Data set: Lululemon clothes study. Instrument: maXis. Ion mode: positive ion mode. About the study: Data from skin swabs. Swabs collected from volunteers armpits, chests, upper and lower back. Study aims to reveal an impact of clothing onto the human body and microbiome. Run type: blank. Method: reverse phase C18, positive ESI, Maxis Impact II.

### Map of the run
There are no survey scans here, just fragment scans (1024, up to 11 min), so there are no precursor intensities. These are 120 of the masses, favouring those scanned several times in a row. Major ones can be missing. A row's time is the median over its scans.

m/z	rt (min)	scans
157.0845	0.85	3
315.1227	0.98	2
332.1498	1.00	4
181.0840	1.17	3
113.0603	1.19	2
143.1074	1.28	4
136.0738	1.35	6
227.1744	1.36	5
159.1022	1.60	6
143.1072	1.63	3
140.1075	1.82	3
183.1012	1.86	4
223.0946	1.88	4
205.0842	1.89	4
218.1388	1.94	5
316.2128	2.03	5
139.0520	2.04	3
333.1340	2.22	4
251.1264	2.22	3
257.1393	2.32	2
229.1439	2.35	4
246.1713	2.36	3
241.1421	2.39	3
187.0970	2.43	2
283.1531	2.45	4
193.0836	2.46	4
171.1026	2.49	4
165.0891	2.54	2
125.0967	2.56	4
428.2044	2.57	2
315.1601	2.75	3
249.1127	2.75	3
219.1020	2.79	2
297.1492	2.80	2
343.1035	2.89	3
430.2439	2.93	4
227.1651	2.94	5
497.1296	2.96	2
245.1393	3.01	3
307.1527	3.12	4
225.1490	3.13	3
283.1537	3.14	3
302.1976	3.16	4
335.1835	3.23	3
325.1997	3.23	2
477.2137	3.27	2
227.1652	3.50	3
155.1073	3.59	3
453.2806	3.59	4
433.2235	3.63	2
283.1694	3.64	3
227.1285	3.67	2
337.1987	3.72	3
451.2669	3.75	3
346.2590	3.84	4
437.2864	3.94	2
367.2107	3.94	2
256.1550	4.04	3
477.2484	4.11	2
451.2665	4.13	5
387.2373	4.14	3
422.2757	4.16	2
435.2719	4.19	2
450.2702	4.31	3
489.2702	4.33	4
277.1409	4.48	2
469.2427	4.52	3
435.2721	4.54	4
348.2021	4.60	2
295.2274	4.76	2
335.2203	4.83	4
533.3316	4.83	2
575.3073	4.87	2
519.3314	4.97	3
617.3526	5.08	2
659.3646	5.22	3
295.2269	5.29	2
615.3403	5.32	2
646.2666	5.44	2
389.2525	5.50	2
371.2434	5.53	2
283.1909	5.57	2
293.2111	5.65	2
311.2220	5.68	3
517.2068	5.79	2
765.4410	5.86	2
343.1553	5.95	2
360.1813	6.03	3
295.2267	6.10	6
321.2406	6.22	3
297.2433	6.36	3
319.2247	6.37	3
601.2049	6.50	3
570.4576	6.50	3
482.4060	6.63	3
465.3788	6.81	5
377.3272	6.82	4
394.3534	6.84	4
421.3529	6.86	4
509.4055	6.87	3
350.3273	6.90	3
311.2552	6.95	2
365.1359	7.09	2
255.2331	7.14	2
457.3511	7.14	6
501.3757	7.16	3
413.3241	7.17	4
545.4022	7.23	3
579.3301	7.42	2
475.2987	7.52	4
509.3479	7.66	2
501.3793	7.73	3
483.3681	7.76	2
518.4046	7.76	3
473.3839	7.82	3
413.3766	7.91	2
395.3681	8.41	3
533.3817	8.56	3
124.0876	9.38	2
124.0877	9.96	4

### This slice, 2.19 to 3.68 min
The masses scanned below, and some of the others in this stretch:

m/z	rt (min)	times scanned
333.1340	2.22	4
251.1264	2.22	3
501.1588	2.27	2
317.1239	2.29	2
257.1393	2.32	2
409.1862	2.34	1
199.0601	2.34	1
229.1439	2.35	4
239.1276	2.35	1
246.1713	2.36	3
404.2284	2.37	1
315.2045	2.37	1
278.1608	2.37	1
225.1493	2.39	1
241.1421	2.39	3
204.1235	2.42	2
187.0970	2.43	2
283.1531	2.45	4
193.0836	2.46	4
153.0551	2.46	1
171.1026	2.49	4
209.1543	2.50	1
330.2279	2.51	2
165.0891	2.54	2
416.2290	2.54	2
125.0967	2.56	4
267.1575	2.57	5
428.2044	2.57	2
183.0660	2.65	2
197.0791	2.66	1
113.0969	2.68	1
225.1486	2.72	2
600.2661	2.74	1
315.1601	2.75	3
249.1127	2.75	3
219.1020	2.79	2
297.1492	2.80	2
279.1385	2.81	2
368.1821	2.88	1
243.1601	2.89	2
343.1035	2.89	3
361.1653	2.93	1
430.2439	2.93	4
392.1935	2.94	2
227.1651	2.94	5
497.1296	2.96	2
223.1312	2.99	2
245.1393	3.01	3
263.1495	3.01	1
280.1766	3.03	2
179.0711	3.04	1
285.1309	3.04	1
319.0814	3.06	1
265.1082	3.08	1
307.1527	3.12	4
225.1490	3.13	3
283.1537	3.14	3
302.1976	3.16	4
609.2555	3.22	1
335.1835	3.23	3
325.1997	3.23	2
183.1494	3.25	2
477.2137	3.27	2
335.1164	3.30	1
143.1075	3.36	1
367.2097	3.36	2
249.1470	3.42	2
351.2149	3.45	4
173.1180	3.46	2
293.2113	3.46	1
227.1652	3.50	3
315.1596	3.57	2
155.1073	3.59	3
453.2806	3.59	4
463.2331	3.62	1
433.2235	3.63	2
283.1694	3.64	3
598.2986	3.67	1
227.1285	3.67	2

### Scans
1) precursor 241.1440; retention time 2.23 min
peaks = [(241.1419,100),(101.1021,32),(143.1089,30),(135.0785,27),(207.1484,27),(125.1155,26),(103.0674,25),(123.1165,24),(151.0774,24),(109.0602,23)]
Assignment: Best ion formula, uncertain: C13H21O4+. A better scan would help confirm this. Some main peaks are unassigned, so the spectrum may be mixed.

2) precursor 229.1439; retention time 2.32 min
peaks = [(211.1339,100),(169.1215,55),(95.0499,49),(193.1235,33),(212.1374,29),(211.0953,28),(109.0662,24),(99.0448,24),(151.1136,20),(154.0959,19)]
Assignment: Ion C12H21O4+, likely [M+H]+ of C12H20O4; structure open.
Peaks:
- 95.0499 C6H7O+ (C6H14O3 lost)
- 99.0448 C5H7O2+ (C7H14O2 lost)
- 109.0662 C7H9O+ (C5H12O3 lost)
- 151.1136 C10H15O+ (C2H6O3 lost)
- 169.1215 C10H17O2+ (C2H4O2 lost)
- 193.1235 C12H17O2+ (2 H2O lost)
- 211.1339 C12H19O3+ (H2O lost)

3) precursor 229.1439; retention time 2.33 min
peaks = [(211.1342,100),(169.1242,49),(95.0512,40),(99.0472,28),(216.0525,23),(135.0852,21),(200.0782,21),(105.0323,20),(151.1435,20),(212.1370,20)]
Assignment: Best ion formula, uncertain: C12H21O4+. Some main peaks are unassigned, so the spectrum may be mixed.

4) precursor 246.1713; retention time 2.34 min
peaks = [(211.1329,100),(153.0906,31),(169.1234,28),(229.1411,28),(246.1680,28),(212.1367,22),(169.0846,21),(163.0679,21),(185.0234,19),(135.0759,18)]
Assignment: Elutes with scan 2, and the two masses fit one molecule, C12H20O4, as [M+H]+ there and [M+NH4]+ here. The ion is then C12H24NO4+.
Peaks:
- 153.0906 C9H13O2+
- 169.0846 C9H13O3+
- 169.1234 C10H17O2+ (C2H7NO2 lost)
- 211.1329 C12H19O3+ (H2O + NH3 lost)
- 229.1411 C12H21O4+ (NH3 lost)
- 246.1680 precursor

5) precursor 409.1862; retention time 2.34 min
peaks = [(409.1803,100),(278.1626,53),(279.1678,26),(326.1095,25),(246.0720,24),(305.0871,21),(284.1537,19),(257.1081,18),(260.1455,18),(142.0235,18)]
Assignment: Best ion formula, uncertain: C19H30NaO8+. This ion alone may not settle the call.

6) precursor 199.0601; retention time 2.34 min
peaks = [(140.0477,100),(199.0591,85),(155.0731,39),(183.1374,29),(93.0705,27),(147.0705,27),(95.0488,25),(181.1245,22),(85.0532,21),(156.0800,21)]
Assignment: Ion C9H11O5+, likely [M+H]+ of C9H10O5; structure open.

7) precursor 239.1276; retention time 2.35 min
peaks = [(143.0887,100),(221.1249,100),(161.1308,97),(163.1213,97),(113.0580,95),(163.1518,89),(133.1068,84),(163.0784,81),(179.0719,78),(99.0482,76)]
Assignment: Best ion formula, uncertain: C13H19O4+. This ion alone may not settle the call. Some main peaks are unassigned, so the spectrum may be mixed.

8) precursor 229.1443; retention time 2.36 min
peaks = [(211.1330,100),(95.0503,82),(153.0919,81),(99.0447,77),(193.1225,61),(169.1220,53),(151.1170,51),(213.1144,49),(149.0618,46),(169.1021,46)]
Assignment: Best ion formula, uncertain: C12H21O4+.

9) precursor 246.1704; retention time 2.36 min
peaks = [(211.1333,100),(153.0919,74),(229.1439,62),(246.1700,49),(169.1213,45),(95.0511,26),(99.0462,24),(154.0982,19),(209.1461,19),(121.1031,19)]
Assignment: Comes out with scan 2, and together they fit one molecule, C12H20O4, as [M+H]+ there and [M+NH4]+ here. The ion is then C12H24NO4+.
Peaks:
- 95.0511 C6H7O+
- 121.1031 C9H13+
- 153.0919 C9H13O2+
- 169.1213 C10H17O2+ (C2H7NO2 lost)
- 211.1333 C12H19O3+ (H2O + NH3 lost)
- 229.1439 C12H21O4+ (NH3 lost)
- 246.1700 precursor

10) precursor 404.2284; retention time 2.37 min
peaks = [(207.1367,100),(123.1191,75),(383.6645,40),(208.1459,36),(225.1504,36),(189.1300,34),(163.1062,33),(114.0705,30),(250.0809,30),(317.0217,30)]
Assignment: Best ion formula, uncertain: C19H34NO8+. A better scan would help confirm this. Some main peaks are unassigned, so the spectrum may be mixed.

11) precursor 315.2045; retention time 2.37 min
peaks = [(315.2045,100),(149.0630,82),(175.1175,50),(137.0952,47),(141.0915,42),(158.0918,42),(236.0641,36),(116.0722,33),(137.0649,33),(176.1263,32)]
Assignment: Small ions: 116.0722 C5H10NO2+.

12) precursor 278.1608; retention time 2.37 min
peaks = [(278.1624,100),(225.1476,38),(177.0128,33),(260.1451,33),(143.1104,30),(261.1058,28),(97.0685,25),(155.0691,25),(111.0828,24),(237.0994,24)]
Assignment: Best ion formula, uncertain: C12H24NO6+. This ion alone may not settle the call. Some main peaks are unassigned, so the spectrum may be mixed.

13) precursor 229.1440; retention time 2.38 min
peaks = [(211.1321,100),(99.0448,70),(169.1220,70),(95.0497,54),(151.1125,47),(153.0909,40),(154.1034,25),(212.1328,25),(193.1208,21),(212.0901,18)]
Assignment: The ion is C12H21O4+.
Peaks:
- 95.0497 C6H7O+ (C6H14O3 lost)
- 99.0448 C5H7O2+ (C7H14O2 lost)
- 151.1125 C10H15O+ (C2H6O3 lost)
- 153.0909 C9H13O2+ (C3H8O2 lost)
- 169.1220 C10H17O2+ (C2H4O2 lost)
- 193.1208 C12H17O2+ (2 H2O lost)
- 211.1321 C12H19O3+ (H2O lost)

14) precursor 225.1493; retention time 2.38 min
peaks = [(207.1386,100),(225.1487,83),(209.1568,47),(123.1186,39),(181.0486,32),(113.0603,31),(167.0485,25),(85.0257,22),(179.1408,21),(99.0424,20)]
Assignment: Best ion formula, uncertain: C13H21O3+.

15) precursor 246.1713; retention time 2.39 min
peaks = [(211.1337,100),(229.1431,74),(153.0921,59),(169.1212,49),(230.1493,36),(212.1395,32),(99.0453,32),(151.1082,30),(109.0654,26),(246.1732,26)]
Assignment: Elutes with scan 2, and the two masses fit one molecule, C12H20O4, as [M+H]+ there and [M+NH4]+ here. The ion is then C12H24NO4+.

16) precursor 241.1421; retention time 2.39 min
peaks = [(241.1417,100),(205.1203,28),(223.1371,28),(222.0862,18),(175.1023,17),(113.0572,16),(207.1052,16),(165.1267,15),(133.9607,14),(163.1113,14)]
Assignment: Best ion formula, uncertain: C13H21O4+. A better scan would help confirm this.

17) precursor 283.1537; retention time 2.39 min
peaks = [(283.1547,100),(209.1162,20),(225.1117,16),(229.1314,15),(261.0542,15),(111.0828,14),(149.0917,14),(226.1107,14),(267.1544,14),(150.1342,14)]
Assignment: Best ion formula, uncertain: C15H23O5+. Some main peaks are unassigned, so the spectrum may be mixed.

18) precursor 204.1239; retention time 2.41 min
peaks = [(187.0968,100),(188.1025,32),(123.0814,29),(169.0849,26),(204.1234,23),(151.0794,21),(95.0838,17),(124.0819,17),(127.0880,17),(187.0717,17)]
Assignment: Best ion formula, uncertain: C9H18NO4+.

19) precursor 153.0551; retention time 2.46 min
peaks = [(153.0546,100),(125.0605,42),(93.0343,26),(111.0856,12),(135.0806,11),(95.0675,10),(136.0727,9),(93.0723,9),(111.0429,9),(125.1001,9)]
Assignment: Ion C8H9O3+, likely [M+H]+ of C8H8O3; structure open.

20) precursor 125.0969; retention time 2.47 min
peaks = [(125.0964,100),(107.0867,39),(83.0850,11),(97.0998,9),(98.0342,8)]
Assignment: Ion C8H13O+, likely [M+H]+ of C8H12O; structure open.
Possible structures for C8H12O [M+H]+ (probability):
- 0.09 2,3-dimethylcyclohex-3-en-1-one, CC1=CCCC(=O)C1C
- 0.04 3,4,4-Trimethyl-2-cyclopenten-1-one, CC1=CC(=O)CC1(C)C
- 0.03 3-methylhepta-5,6-dien-2-one, C=C=CCC(C)C(C)=O
- 0.84 something else
Peaks:
- 83.0850 C6H11+ (C2H2O lost)
- 97.0998 C7H13+ (CO lost)
- 107.0867 C8H11+ (H2O lost)
- 125.0964 precursor

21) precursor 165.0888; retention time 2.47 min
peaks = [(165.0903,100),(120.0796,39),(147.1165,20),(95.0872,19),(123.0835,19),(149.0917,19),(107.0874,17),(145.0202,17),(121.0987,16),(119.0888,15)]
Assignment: Losses from the precursor: CO2 to 121.0987. Small ions: 95.0872 C7H11+.

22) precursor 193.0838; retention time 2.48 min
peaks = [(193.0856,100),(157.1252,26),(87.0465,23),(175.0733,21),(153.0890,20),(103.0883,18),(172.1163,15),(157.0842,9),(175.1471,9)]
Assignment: Best ion formula, uncertain: C9H14NaO3+. This ion alone may not settle the call.

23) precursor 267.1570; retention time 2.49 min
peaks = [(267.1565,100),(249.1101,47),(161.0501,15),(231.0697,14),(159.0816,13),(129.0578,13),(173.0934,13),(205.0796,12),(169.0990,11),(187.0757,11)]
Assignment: Best ion formula, uncertain: C15H23O4+. A better scan would help confirm this.

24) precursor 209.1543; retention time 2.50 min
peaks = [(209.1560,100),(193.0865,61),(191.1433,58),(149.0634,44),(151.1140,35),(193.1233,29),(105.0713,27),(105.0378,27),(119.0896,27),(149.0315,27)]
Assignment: Best ion formula, uncertain: C13H21O2+. Some main peaks are unassigned, so the spectrum may be mixed.

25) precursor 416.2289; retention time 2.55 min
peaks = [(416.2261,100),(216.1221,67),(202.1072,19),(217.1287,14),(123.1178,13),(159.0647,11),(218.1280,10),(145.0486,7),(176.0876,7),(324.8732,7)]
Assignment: Ion C20H34NO8+, likely [M+H]+ of C20H33NO8; structure open. A better scan would help confirm this.
Possible structures for C20H33NO8 [M+H]+ (probability):
- 0.16 COC(=O)CCC(=O)OCCN1C(C)(C)CC(OC(=O)CCC(=O)O)CC1(C)C (in silico)
- 0.84 something else
Peaks:
- 123.1178 C9H15+
- 145.0486 C6H9O4+
- 159.0647 C7H11O4+
- 202.1072 C9H16NO4+
- 216.1221 C10H18NO4+
- 416.2261 precursor

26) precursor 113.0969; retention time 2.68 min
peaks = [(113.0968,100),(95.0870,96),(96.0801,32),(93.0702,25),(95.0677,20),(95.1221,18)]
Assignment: Ion C7H13O+, likely [M+H]+ of C7H12O; structure open.
Possible structures for C7H12O [M+H]+ (probability):
- 0.32 2-methylcyclohexanone, CC1CCCCC1=O
- 0.05 4-Heptenal, CCC=CCCC=O
- 0.05 5-Methyl-5-hexen-2-one, C=C(C)CCC(C)=O
- 0.05 5-Hepten-2-one, CC=CCCC(C)=O
- 0.04 4-methylcyclohexanone, CC1CCC(=O)CC1
- 0.49 something else
Peaks:
- 95.0870 C7H11+ (H2O lost)
- 113.0968 precursor

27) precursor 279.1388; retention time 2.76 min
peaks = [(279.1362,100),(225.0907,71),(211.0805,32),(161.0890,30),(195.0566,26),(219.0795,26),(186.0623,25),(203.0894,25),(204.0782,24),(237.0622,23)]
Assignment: Best ion formula, uncertain: C19H19O2+. May be an in-source fragment. Some main peaks are unassigned, so the spectrum may be mixed.

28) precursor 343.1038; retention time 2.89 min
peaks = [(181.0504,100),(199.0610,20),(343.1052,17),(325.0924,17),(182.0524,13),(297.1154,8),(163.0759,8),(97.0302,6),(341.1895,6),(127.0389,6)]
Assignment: The ion is C15H19O9+.
Peaks:
- 97.0302 C5H5O2+
- 127.0389 C6H7O3+
- 163.0759 C10H11O2+ (C5H8O7 lost)
- 181.0504 C9H9O4+ (C6H10O5 lost)
- 199.0610 C9H11O5+ (C6H8O4 lost)
- 325.0924 C15H17O8+ (H2O lost)
- 343.1052 precursor

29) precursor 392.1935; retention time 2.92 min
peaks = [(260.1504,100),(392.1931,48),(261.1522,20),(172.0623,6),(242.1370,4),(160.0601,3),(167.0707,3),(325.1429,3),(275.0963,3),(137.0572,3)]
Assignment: Ion C18H26N5O5+, likely [M+H]+ of C18H25N5O5; structure open. Class: Purine nucleosides.
Possible structures for C18H25N5O5 [M+H]+ (probability):
- 0.19 CCCCCC(O)c1cnc2c3ncn(C4OC(CO)C(O)C4O)c3ncn12 (in silico)
- 0.12 CCCCCC(O)C#Cc1nc(N)c2ncn(C3OC(CO)C(O)C3O)c2n1
- 0.69 something else
Peaks:
- 260.1504 C13H18N5O+ (C5H8O4 lost)
- 392.1931 precursor

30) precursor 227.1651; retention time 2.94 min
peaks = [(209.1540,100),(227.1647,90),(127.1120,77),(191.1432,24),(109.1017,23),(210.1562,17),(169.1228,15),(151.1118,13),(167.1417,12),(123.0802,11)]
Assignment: The ion is C13H23O3+.
Peaks:
- 109.1017 C8H13+ (C5H10O3 lost)
- 123.0802 C8H11O+ (C5H12O2 lost)
- 127.1120 C8H15O+ (C5H8O2 lost)
- 151.1118 C10H15O+ (C3H8O2 lost)
- 167.1417 C11H19O+ (C2H4O2 lost)
- 169.1228 C10H17O2+ (C3H6O lost)
- 191.1432 C13H19O+ (2 H2O lost)
- 209.1540 C13H21O2+ (H2O lost)
- 227.1647 precursor

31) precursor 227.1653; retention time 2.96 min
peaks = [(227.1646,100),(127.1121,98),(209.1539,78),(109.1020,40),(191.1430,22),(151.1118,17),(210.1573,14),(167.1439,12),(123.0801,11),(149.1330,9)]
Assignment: The ion is C13H23O3+.
Peaks:
- 109.1020 C8H13+ (C5H10O3 lost)
- 123.0801 C8H11O+ (C5H12O2 lost)
- 127.1121 C8H15O+ (C5H8O2 lost)
- 149.1330 C11H17+ (C2H6O3 lost)
- 151.1118 C10H15O+ (C3H8O2 lost)
- 167.1439 C11H19O+ (C2H4O2 lost)
- 191.1430 C13H19O+ (2 H2O lost)
- 209.1539 C13H21O2+ (H2O lost)
- 227.1646 precursor

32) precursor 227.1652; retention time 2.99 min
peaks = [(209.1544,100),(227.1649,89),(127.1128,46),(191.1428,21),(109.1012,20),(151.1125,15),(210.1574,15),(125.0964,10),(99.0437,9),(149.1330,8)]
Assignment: The ion is C13H23O3+.
Peaks:
- 99.0437 C5H7O2+ (C8H16O lost)
- 109.1012 C8H13+ (C5H10O3 lost)
- 125.0964 C8H13O+ (C5H10O2 lost)
- 127.1128 C8H15O+ (C5H8O2 lost)
- 149.1330 C11H17+ (C2H6O3 lost)
- 151.1125 C10H15O+ (C3H8O2 lost)
- 191.1428 C13H19O+ (2 H2O lost)
- 209.1544 C13H21O2+ (H2O lost)
- 227.1649 precursor

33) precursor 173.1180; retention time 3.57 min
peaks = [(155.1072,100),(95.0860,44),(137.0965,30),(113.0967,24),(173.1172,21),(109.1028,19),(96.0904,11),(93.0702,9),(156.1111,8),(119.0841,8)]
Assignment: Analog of gamma-Decalactone (CCCCCCC1CCC(=O)O1); mass difference +1.9793, +O -CH2. Formula C9H16O3, [M+H]+. The link is tentative.
Peaks:
- 93.0702 C7H9+
- 95.0860 C7H11+ (C2H6O3 lost)
- 109.1028 C8H13+ (CH2O2 + H2O lost)
- 113.0967 C7H13O+ (C2H4O2 lost)
- 119.0841 C9H11+ (3 H2O lost)
- 137.0965 C9H13O+ (2 H2O lost)
- 155.1072 C9H15O2+ (H2O lost)
- 173.1172 precursor

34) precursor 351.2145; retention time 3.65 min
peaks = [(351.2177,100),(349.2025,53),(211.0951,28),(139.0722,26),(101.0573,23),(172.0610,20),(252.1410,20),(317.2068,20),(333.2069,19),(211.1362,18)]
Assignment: Best ion formula, uncertain: C20H31O5+. A better scan would help confirm this. Some main peaks are unassigned, so the spectrum may be mixed.

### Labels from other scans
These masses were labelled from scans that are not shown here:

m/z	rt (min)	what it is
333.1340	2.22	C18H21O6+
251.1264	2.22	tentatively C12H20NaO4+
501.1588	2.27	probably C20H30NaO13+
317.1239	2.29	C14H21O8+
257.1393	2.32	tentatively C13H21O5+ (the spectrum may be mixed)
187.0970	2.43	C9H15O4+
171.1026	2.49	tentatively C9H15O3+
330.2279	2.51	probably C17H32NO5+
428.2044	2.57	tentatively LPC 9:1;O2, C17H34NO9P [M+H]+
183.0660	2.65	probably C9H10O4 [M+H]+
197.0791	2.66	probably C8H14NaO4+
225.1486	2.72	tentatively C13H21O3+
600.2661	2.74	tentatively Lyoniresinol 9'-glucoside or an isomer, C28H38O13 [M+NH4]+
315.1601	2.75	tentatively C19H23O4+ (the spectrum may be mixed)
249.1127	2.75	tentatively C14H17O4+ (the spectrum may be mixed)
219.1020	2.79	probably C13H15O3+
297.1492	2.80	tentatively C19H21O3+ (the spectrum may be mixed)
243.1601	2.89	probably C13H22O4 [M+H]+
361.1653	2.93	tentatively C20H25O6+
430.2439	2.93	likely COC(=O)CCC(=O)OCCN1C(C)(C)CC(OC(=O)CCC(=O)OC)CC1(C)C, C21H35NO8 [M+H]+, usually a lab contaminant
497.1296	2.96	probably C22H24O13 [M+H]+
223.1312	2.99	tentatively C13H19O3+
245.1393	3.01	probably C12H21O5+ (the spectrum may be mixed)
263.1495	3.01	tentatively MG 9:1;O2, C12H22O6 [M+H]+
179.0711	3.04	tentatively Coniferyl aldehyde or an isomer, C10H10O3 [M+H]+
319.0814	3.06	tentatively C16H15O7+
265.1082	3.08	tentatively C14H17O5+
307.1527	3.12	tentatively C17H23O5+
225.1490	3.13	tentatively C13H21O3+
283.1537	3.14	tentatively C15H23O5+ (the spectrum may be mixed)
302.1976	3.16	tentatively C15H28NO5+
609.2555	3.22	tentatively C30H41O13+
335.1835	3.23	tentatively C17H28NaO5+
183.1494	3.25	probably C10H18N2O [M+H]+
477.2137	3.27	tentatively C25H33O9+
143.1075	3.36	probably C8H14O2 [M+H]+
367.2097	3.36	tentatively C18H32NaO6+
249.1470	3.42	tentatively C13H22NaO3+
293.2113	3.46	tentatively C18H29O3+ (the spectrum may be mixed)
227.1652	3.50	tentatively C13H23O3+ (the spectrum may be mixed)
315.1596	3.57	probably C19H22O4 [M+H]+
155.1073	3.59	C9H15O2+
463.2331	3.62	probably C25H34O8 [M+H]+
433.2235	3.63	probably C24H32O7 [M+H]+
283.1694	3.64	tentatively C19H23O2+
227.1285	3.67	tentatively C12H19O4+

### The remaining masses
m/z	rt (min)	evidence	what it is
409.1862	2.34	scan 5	tentatively C19H30NaO8+
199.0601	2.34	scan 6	probably C9H10O5 [M+H]+
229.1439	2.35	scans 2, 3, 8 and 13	probably C12H20O4 [M+H]+
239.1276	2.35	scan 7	tentatively C13H19O4+ (the spectrum may be mixed)
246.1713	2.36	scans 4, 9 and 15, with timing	probably [M+NH4]+ of the molecule that gives 229.1439 (C12H20O4)
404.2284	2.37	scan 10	tentatively C19H34NO8+ (the spectrum may be mixed)
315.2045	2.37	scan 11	unknown
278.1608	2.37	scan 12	tentatively C12H24NO6+ (the spectrum may be mixed)
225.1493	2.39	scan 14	tentatively C13H21O3+
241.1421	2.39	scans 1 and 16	tentatively C13H21O4+ (the spectrum may be mixed)
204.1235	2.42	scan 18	tentatively C9H18NO4+
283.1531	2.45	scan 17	tentatively C15H23O5+ (the spectrum may be mixed)
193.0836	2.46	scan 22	tentatively C9H14NaO3+
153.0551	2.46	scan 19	probably C8H8O3 [M+H]+
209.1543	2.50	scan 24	tentatively C13H21O2+ (the spectrum may be mixed)
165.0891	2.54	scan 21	unknown
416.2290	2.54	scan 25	probably C20H33NO8 [M+H]+
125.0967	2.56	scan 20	probably C8H12O [M+H]+
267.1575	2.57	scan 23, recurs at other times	tentatively C15H23O4+ (perhaps background, or a peak's tail)
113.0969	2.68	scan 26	probably C7H12O [M+H]+
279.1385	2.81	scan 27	tentatively C19H19O2+ (the spectrum may be mixed)
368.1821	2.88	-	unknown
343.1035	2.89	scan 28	C15H19O9+
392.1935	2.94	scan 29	probably C18H25N5O5 [M+H]+
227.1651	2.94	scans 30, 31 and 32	C13H23O3+
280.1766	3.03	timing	probably [M+NH4]+ of the molecule that gives 263.1495 (tentatively MG 9:1;O2)
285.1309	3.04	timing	probably [M+Na]+ of the molecule that gives 263.1495 (tentatively MG 9:1;O2)
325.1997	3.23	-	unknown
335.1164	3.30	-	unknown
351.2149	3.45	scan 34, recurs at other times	tentatively C20H31O5+ (the spectrum may be mixed) (perhaps background, or a peak's tail)
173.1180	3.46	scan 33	probably C9H16O3 [M+H]+
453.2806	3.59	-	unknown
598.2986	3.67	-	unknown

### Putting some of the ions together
- At 2.35 min, 2 masses probably come from one molecule, C12H20O4: 229.1439 [M+H]+ and 246.1713 [M+NH4]+.
- At 3.01 min, 3 masses probably come from one molecule, tentatively MG 9:1;O2 (C12H22O6): 263.1495 [M+H]+, 285.1309 [M+Na]+ and 280.1766 [M+NH4]+.